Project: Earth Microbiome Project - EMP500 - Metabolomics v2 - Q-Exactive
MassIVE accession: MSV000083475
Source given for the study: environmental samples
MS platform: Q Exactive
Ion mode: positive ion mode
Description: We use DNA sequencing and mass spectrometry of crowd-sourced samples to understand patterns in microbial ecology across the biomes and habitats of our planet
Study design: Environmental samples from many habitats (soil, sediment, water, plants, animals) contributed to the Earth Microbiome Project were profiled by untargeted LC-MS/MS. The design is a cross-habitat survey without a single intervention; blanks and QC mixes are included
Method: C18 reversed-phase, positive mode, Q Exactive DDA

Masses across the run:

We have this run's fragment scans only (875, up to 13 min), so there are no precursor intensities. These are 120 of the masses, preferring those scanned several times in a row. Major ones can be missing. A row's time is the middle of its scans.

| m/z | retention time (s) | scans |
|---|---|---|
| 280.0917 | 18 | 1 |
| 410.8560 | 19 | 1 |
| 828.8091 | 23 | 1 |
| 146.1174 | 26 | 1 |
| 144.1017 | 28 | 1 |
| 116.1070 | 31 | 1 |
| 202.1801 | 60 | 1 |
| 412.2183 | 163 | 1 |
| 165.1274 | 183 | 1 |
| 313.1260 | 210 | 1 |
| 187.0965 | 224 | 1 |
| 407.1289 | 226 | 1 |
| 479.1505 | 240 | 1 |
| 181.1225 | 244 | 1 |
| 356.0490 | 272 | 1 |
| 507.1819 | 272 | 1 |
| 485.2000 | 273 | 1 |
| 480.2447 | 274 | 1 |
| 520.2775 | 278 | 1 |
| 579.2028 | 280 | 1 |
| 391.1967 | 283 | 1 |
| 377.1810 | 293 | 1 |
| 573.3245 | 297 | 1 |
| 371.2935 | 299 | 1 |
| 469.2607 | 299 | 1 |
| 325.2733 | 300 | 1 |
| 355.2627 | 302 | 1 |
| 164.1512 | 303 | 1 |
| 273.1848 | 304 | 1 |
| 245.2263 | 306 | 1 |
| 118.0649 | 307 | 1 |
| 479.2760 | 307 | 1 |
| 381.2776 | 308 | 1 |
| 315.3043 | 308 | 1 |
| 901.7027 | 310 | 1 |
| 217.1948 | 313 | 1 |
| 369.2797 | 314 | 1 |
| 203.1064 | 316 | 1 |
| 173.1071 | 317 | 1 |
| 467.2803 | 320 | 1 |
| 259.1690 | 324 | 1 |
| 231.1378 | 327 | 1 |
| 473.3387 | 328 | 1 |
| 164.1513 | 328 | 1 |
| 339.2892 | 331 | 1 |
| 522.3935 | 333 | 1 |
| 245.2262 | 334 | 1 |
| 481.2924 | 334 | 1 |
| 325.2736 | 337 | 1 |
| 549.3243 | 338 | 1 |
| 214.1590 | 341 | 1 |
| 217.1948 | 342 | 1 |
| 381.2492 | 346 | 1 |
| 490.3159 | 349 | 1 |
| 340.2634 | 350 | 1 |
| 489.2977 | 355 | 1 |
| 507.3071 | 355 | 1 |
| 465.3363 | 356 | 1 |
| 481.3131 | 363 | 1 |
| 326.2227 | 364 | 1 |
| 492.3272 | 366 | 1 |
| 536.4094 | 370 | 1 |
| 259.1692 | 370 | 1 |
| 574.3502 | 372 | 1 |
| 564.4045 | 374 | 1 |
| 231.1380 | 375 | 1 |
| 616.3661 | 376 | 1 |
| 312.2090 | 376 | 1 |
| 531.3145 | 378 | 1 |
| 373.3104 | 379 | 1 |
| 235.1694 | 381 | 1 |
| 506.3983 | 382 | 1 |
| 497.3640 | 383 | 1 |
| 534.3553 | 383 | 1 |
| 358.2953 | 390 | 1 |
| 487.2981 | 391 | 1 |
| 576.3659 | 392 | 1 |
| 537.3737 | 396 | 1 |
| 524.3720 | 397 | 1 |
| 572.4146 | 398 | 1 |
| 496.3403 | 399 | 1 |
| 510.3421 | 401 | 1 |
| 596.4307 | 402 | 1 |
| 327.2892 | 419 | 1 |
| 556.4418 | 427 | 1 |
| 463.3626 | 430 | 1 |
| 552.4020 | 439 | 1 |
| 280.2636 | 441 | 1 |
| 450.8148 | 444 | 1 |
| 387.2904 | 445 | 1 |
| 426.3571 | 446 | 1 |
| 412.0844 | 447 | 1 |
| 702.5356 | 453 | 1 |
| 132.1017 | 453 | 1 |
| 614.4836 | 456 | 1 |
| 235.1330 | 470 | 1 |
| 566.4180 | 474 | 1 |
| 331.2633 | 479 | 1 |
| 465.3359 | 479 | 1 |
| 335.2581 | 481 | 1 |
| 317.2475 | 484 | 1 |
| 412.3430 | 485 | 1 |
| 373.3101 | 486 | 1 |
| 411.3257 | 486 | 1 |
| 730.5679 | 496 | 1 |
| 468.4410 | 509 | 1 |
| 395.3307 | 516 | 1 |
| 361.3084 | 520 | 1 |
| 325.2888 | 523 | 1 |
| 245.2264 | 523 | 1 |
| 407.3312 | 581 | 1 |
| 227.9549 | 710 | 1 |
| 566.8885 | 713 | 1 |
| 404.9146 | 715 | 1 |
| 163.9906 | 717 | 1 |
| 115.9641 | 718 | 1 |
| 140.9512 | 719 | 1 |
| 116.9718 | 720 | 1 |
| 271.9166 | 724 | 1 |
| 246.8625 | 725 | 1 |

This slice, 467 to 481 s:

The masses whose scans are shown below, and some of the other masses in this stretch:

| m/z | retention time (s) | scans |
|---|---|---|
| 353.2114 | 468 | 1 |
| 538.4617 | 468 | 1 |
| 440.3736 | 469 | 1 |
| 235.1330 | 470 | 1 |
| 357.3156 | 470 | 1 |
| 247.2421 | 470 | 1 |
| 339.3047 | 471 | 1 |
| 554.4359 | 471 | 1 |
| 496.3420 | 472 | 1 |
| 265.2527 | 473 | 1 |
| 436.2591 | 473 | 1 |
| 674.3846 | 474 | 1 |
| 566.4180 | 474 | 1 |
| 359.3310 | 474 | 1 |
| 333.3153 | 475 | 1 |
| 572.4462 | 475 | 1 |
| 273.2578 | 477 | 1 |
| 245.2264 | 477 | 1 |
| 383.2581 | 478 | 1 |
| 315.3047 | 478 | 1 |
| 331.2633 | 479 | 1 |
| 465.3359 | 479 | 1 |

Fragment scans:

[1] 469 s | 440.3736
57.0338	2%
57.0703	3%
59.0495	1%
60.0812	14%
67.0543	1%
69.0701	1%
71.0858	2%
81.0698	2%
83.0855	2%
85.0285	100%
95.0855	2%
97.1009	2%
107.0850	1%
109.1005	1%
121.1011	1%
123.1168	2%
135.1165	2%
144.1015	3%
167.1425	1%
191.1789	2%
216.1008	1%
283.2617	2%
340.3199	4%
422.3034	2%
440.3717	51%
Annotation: Ion formula C26H50NO4+; adduct and structure open.
Peak formulas, by exact mass: 440.3717 = precursor | 85.0285 = C4H5O2+ | 60.0812 = C3H10N+

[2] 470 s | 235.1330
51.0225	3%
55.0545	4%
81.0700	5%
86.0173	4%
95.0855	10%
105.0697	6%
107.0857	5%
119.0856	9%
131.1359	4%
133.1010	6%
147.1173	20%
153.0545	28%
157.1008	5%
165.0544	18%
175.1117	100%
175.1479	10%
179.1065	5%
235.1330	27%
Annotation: Ion formula C14H19O3+; adduct and structure open.
Peak formulas, by exact mass: 235.1330 = precursor | 179.1065 = C11H15O2+ | 175.1117 = C12H15O+ | 165.0544 = C9H9O3+ | 157.1008 = C12H13+ | 153.0545 = C8H9O3+ | 147.1173 = C11H15+ | 133.1010 = C10H13+ | 119.0856 = C9H11+ | 107.0857 = C8H11+ | 105.0697 = C8H9+ | 95.0855 = C7H11+ | 81.0700 = C6H9+

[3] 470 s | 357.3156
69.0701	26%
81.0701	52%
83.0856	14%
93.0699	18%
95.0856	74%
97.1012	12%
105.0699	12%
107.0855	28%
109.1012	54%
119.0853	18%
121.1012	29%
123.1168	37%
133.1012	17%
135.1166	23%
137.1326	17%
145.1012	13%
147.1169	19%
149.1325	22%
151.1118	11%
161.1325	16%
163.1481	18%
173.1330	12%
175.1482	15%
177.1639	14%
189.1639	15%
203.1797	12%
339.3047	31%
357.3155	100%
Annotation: Ion formula C25H41O+; adduct and structure open.
Peak formulas, by exact mass: 357.3155 = precursor | 339.3047 = C25H39+ | 203.1797 = C15H23+ | 189.1639 = C14H21+ | 177.1639 = C13H21+ | 175.1482 = C13H19+ | 173.1330 = C13H17+ | 163.1481 = C12H19+ | 161.1325 = C12H17+ | 151.1118 = C10H15O+ | 149.1325 = C11H17+ | 147.1169 = C11H15+ | 145.1012 = C11H13+ | 137.1326 = C10H17+ | 133.1012 = C10H13+ | 123.1168 = C9H15+ | 119.0853 = C9H11+ | 109.1012 = C8H13+ | 107.0855 = C8H11+ | 105.0699 = C8H9+ | 97.1012 = C7H13+ | 95.0856 = C7H11+ | 93.0699 = C7H9+ | 83.0856 = C6H11+ | 81.0701 = C6H9+ | 69.0701 = C5H9+

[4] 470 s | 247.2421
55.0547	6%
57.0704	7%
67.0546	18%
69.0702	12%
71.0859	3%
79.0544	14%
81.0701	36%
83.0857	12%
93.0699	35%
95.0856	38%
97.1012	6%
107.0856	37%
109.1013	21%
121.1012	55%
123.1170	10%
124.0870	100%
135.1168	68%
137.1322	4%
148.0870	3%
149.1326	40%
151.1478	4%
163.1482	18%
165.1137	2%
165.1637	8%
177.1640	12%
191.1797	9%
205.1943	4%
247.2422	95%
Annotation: Ion formula C18H31+; adduct and structure open.
Peak formulas, by exact mass: 247.2422 = precursor | 191.1797 = C14H23+ | 177.1640 = C13H21+ | 165.1637 = C12H21+ | 163.1482 = C12H19+ | 149.1326 = C11H17+ | 137.1322 = C10H17+ | 123.1170 = C9H15+ | 109.1013 = C8H13+ | 107.0856 = C8H11+ | 97.1012 = C7H13+ | 95.0856 = C7H11+ | 93.0699 = C7H9+ | 83.0857 = C6H11+ | 81.0701 = C6H9+ | 79.0544 = C6H7+ | 69.0702 = C5H9+ | 67.0546 = C5H7+ | 57.0704 = C4H9+ | 55.0547 = C4H7+

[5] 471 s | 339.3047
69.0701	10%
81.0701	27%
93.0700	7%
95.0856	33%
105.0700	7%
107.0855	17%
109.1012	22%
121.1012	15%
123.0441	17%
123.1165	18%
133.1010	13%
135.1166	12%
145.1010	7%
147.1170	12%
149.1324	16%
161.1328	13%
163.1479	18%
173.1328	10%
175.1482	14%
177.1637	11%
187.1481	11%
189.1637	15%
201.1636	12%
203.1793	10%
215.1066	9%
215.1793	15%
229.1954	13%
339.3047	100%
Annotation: Tentative composition C25H39+.
Ranked candidates for C25H42O2 [M+H-2H2O]+: CC(=CCCC(C)C1CCC2(C)CC3(O)C(C)CCC3C(C)=CCC12)CO 0.11 | CC(=CCCC(C)C1(O)CCC(C)=CCC=C(C)CCC=C(C)CC1)CO 0.04 | not listed 0.85
Peak formulas, by exact mass: 339.3047 = precursor | 229.1954 = C17H25+ | 215.1793 = C16H23+ | 203.1793 = C15H23+ | 201.1636 = C15H21+ | 189.1637 = C14H21+ | 187.1481 = C14H19+ | 177.1637 = C13H21+ | 175.1482 = C13H19+ | 173.1328 = C13H17+ | 163.1479 = C12H19+ | 161.1328 = C12H17+ | 149.1324 = C11H17+ | 147.1170 = C11H15+ | 145.1010 = C11H13+ | 133.1010 = C10H13+ | 123.1165 = C9H15+ | 109.1012 = C8H13+ | 107.0855 = C8H11+ | 105.0700 = C8H9+ | 95.0856 = C7H11+ | 93.0700 = C7H9+ | 81.0701 = C6H9+ | 69.0701 = C5H9+

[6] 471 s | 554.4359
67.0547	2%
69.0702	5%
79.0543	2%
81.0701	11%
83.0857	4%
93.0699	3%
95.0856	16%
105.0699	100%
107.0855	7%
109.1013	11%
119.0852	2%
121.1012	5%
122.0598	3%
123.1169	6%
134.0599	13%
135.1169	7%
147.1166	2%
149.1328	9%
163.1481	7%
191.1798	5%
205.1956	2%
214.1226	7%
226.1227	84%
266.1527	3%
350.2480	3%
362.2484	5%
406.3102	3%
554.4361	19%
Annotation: Formula candidates: C39H56NO+ 0.77. If C39H56NO+: assigned product ions: 362.2484 C25H32NO+, 226.1227 C15H16NO+, 214.1226 C14H16NO+, 191.1798 C14H23+, 163.1481 C12H19+, 149.1328 C11H17+, 134.0599 C8H8NO+, 123.1169 C9H15+, 109.1013 C8H13+, 107.0855 C8H11+, 105.0699 C8H9+, 95.0856 C7H11+, 81.0701 C6H9+, 69.0702 C5H9+. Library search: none.

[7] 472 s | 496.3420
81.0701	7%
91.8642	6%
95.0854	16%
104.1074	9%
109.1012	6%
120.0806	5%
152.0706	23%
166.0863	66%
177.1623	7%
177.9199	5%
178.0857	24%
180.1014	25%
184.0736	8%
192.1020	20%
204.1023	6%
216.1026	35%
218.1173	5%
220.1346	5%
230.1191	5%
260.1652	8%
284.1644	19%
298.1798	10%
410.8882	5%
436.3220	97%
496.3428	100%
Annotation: Ion formula C31H46NO4+; adduct and structure open.
Peak formulas, by exact mass: 496.3428 = precursor | 436.3220 = C29H42NO2+ | 298.1798 = C19H24NO2+ | 284.1644 = C18H22NO2+ | 260.1652 = C16H22NO2+ | 218.1173 = C13H16NO2+ | 216.1026 = C13H14NO2+ | 204.1023 = C12H14NO2+ | 192.1020 = C11H14NO2+ | 180.1014 = C10H14NO2+ | 178.0857 = C10H12NO2+ | 166.0863 = C9H12NO2+ | 152.0706 = C8H10NO2+ | 120.0806 = C8H10N+ | 109.1012 = C8H13+ | 104.1074 = C5H14NO+ | 95.0854 = C7H11+ | 81.0701 = C6H9+

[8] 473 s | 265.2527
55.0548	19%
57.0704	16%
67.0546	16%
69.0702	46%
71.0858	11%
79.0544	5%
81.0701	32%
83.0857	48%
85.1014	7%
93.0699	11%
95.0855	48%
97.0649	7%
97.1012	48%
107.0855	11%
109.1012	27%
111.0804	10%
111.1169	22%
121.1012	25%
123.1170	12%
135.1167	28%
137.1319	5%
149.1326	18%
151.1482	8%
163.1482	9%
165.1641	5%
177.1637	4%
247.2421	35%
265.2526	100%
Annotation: Ion formula C18H33O+; adduct and structure open.
Peak formulas, by exact mass: 265.2526 = precursor | 247.2421 = C18H31+ | 177.1637 = C13H21+ | 165.1641 = C12H21+ | 163.1482 = C12H19+ | 151.1482 = C11H19+ | 149.1326 = C11H17+ | 137.1319 = C10H17+ | 123.1170 = C9H15+ | 111.1169 = C8H15+ | 111.0804 = C7H11O+ | 109.1012 = C8H13+ | 107.0855 = C8H11+ | 97.1012 = C7H13+ | 97.0649 = C6H9O+ | 95.0855 = C7H11+ | 93.0699 = C7H9+ | 85.1014 = C6H13+ | 83.0857 = C6H11+ | 81.0701 = C6H9+ | 79.0544 = C6H7+ | 71.0858 = C5H11+ | 69.0702 = C5H9+ | 67.0546 = C5H7+ | 57.0704 = C4H9+ | 55.0548 = C4H7+

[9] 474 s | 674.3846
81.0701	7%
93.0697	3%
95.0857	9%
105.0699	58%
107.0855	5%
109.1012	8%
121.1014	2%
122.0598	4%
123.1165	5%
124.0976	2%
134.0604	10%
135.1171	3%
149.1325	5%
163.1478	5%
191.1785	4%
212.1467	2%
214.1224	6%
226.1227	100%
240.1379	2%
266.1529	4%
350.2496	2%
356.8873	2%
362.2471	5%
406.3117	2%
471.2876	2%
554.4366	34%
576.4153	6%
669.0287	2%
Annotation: Tentative composition C31H53N7NaO8+. The call may need more than this one scan.
Peak formulas, by exact mass: 226.1227 = C15H16NO+ | 214.1224 = C14H16NO+ | 191.1785 = C14H23+ | 163.1478 = C12H19+ | 149.1325 = C11H17+ | 134.0604 = C8H8NO+ | 123.1165 = C9H15+ | 109.1012 = C8H13+ | 107.0855 = C8H11+ | 105.0699 = C8H9+ | 95.0857 = C7H11+ | 81.0701 = C6H9+

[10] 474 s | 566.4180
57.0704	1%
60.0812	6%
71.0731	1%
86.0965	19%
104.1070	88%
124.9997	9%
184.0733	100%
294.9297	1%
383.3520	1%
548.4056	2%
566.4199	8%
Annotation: [M+H]+ of LPC 21:0, C29H60NO7P (rule-based lipid annotation). The spectrum gives chain length, not branching or attachment site.
Peak formulas, by exact mass: 566.4199 = precursor | 184.0733 = C5H15NO4P+ | 124.9997 = C2H6O4P+ | 104.1070 = C5H14NO+ | 86.0965 = C5H12N+ | 60.0812 = C3H10N+

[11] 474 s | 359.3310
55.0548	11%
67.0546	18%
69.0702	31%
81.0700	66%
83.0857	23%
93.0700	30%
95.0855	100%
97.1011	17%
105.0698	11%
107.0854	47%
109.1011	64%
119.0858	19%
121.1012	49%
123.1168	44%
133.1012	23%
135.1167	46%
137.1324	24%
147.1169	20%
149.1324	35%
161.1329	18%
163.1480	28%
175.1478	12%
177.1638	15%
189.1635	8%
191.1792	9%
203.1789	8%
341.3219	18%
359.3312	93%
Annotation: Ion formula C25H43O+; adduct and structure open.
Peak formulas, by exact mass: 359.3312 = precursor | 203.1789 = C15H23+ | 191.1792 = C14H23+ | 189.1635 = C14H21+ | 177.1638 = C13H21+ | 175.1478 = C13H19+ | 163.1480 = C12H19+ | 161.1329 = C12H17+ | 149.1324 = C11H17+ | 147.1169 = C11H15+ | 137.1324 = C10H17+ | 133.1012 = C10H13+ | 123.1168 = C9H15+ | 119.0858 = C9H11+ | 109.1011 = C8H13+ | 107.0854 = C8H11+ | 105.0698 = C8H9+ | 97.1011 = C7H13+ | 95.0855 = C7H11+ | 93.0700 = C7H9+ | 83.0857 = C6H11+ | 81.0700 = C6H9+ | 69.0702 = C5H9+ | 67.0546 = C5H7+ | 55.0548 = C4H7+

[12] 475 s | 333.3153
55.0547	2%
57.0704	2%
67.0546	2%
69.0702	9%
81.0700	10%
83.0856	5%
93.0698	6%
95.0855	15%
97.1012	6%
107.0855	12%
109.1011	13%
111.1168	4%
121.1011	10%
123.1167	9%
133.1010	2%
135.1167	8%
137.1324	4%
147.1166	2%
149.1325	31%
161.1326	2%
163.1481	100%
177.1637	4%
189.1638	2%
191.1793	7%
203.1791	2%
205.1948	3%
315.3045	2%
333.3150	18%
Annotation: Ion formula C23H41O+; adduct and structure open. Class: Prenol lipids.
Peak formulas, by exact mass: 333.3150 = precursor | 191.1793 = C14H23+ | 177.1637 = C13H21+ | 163.1481 = C12H19+ | 149.1325 = C11H17+ | 123.1167 = C9H15+ | 111.1168 = C8H15+ | 109.1011 = C8H13+ | 107.0855 = C8H11+ | 97.1012 = C7H13+ | 95.0855 = C7H11+ | 93.0698 = C7H9+ | 83.0856 = C6H11+ | 81.0700 = C6H9+ | 69.0702 = C5H9+

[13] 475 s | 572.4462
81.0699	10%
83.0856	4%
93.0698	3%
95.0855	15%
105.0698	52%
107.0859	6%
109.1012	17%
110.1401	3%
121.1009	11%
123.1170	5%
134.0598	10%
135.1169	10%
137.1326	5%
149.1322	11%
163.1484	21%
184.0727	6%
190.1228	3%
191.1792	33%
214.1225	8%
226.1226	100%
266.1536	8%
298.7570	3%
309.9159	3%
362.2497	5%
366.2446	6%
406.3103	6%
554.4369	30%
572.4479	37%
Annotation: Formula only (level 4): ion C39H58NO2+; adduct uncertain.
Peak formulas, by exact mass: 572.4479 = precursor | 554.4369 = C39H56NO+ | 406.3103 = C28H40NO+ | 266.1536 = C18H20NO+ | 226.1226 = C15H16NO+ | 214.1225 = C14H16NO+ | 191.1792 = C14H23+ | 163.1484 = C12H19+ | 149.1322 = C11H17+ | 137.1326 = C10H17+ | 134.0598 = C8H8NO+ | 123.1170 = C9H15+ | 109.1012 = C8H13+ | 107.0859 = C8H11+ | 105.0698 = C8H9+ | 95.0855 = C7H11+ | 83.0856 = C6H11+ | 81.0699 = C6H9+

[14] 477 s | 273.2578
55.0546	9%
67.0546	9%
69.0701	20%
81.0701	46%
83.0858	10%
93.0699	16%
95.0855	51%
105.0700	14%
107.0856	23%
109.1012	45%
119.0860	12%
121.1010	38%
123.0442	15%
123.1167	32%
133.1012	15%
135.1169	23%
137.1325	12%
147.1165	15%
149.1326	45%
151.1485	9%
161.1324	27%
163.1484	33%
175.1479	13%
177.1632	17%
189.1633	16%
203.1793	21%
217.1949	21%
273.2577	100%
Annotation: Ion formula C20H33+; adduct and structure open.
Peak formulas, by exact mass: 273.2577 = precursor | 217.1949 = C16H25+ | 203.1793 = C15H23+ | 189.1633 = C14H21+ | 177.1632 = C13H21+ | 175.1479 = C13H19+ | 163.1484 = C12H19+ | 161.1324 = C12H17+ | 151.1485 = C11H19+ | 149.1326 = C11H17+ | 147.1165 = C11H15+ | 137.1325 = C10H17+ | 133.1012 = C10H13+ | 123.1167 = C9H15+ | 119.0860 = C9H11+ | 109.1012 = C8H13+ | 107.0856 = C8H11+ | 105.0700 = C8H9+ | 95.0855 = C7H11+ | 93.0699 = C7H9+ | 83.0858 = C6H11+ | 81.0701 = C6H9+ | 69.0701 = C5H9+ | 67.0546 = C5H7+ | 55.0546 = C4H7+

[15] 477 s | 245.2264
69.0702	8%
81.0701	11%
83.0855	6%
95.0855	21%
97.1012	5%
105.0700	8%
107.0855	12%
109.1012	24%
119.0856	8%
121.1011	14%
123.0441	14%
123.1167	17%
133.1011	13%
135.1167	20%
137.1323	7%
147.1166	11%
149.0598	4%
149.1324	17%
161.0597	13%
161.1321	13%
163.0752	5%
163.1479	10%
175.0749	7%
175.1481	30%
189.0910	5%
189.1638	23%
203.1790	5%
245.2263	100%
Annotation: Ion formula C18H29+; adduct and structure open.
Peak formulas, by exact mass: 245.2263 = precursor | 203.1790 = C15H23+ | 189.1638 = C14H21+ | 175.1481 = C13H19+ | 163.1479 = C12H19+ | 161.1321 = C12H17+ | 149.1324 = C11H17+ | 147.1166 = C11H15+ | 137.1323 = C10H17+ | 133.1011 = C10H13+ | 123.1167 = C9H15+ | 119.0856 = C9H11+ | 109.1012 = C8H13+ | 107.0855 = C8H11+ | 105.0700 = C8H9+ | 97.1012 = C7H13+ | 95.0855 = C7H11+ | 83.0855 = C6H11+ | 81.0701 = C6H9+ | 69.0702 = C5H9+

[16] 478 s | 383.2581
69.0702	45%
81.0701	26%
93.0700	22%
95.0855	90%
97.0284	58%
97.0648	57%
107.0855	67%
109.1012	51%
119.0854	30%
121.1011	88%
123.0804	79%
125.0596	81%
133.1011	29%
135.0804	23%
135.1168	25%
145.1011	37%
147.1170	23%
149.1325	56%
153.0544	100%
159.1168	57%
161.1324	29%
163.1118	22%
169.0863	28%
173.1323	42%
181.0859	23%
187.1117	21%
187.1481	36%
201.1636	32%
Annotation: Tentative composition C25H35O3+.
Peak formulas, by exact mass: 201.1636 = C15H21+ | 187.1481 = C14H19+ | 187.1117 = C13H15O+ | 181.0859 = C10H13O3+ | 173.1323 = C13H17+ | 169.0863 = C9H13O3+ | 163.1118 = C11H15O+ | 161.1324 = C12H17+ | 159.1168 = C12H15+ | 153.0544 = C8H9O3+ | 149.1325 = C11H17+ | 147.1170 = C11H15+ | 145.1011 = C11H13+ | 135.0804 = C9H11O+ | 133.1011 = C10H13+ | 125.0596 = C7H9O2+ | 123.0804 = C8H11O+ | 119.0854 = C9H11+ | 109.1012 = C8H13+ | 107.0855 = C8H11+ | 97.0648 = C6H9O+ | 97.0284 = C5H5O2+ | 95.0855 = C7H11+ | 93.0700 = C7H9+ | 81.0701 = C6H9+ | 69.0702 = C5H9+

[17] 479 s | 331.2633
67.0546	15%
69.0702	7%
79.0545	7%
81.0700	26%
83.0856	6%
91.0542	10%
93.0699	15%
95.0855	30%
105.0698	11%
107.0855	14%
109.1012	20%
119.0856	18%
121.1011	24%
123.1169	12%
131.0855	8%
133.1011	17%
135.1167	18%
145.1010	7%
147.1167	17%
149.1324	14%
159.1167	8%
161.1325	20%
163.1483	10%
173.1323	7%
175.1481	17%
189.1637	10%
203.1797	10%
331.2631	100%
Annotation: Tentatively the lipid FA 22:4;O (C22H36O3, [M+H-H2O]+).
Peak formulas, by exact mass: 331.2631 = precursor | 203.1797 = C15H23+ | 189.1637 = C14H21+ | 175.1481 = C13H19+ | 173.1323 = C13H17+ | 163.1483 = C12H19+ | 161.1325 = C12H17+ | 159.1167 = C12H15+ | 149.1324 = C11H17+ | 147.1167 = C11H15+ | 145.1010 = C11H13+ | 133.1011 = C10H13+ | 131.0855 = C10H11+ | 123.1169 = C9H15+ | 119.0856 = C9H11+ | 109.1012 = C8H13+ | 107.0855 = C8H11+ | 105.0698 = C8H9+ | 95.0855 = C7H11+ | 93.0699 = C7H9+ | 91.0542 = C7H7+ | 83.0856 = C6H11+ | 81.0700 = C6H9+ | 79.0545 = C6H7+ | 69.0702 = C5H9+ | 67.0546 = C5H7+

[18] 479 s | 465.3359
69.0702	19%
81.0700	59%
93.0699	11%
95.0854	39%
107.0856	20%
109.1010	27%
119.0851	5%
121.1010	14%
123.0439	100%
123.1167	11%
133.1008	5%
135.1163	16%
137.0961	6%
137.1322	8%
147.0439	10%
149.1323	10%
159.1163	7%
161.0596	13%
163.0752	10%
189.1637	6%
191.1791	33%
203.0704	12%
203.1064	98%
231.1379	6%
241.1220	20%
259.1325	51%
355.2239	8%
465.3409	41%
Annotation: Tentative composition C31H45O3+.
Peak formulas, by exact mass: 465.3409 = precursor | 259.1325 = C16H19O3+ | 241.1220 = C16H17O2+ | 231.1379 = C15H19O2+ | 203.1064 = C13H15O2+ | 203.0704 = C12H11O3+ | 191.1791 = C14H23+ | 189.1637 = C14H21+ | 163.0752 = C10H11O2+ | 161.0596 = C10H9O2+ | 159.1163 = C12H15+ | 149.1323 = C11H17+ | 147.0439 = C9H7O2+ | 137.1322 = C10H17+ | 137.0961 = C9H13O+ | 133.1008 = C10H13+ | 123.1167 = C9H15+ | 123.0439 = C7H7O2+ | 119.0851 = C9H11+ | 109.1010 = C8H13+ | 107.0856 = C8H11+ | 95.0854 = C7H11+ | 93.0699 = C7H9+ | 81.0700 = C6H9+ | 69.0702 = C5H9+

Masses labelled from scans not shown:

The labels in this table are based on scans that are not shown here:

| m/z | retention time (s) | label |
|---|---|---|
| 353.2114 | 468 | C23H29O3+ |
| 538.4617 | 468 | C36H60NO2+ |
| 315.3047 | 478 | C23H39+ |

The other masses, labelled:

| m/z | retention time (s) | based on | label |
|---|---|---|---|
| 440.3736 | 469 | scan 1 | C26H50NO4+ |
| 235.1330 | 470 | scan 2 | C14H19O3+ |
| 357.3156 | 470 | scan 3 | C25H41O+ |
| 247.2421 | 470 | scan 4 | C18H31+ |
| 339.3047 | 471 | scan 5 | tentatively C25H39+ |
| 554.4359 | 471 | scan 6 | unassigned |
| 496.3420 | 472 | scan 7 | C31H46NO4+ |
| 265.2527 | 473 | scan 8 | C18H33O+ |
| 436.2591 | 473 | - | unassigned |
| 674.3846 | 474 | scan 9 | tentatively C31H53N7NaO8+ |
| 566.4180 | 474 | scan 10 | LPC 21:0, C29H60NO7P [M+H]+ |
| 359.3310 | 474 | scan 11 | C25H43O+ |
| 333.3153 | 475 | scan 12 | C23H41O+ |
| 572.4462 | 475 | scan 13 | C39H58NO2+ |
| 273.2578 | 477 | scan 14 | C20H33+ |
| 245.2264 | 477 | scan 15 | C18H29+ |
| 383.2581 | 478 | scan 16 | tentatively C25H35O3+ |
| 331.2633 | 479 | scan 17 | tentatively FA 22:4;O, C22H36O3 [M+H-H2O]+ |
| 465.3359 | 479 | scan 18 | tentatively C31H45O3+ |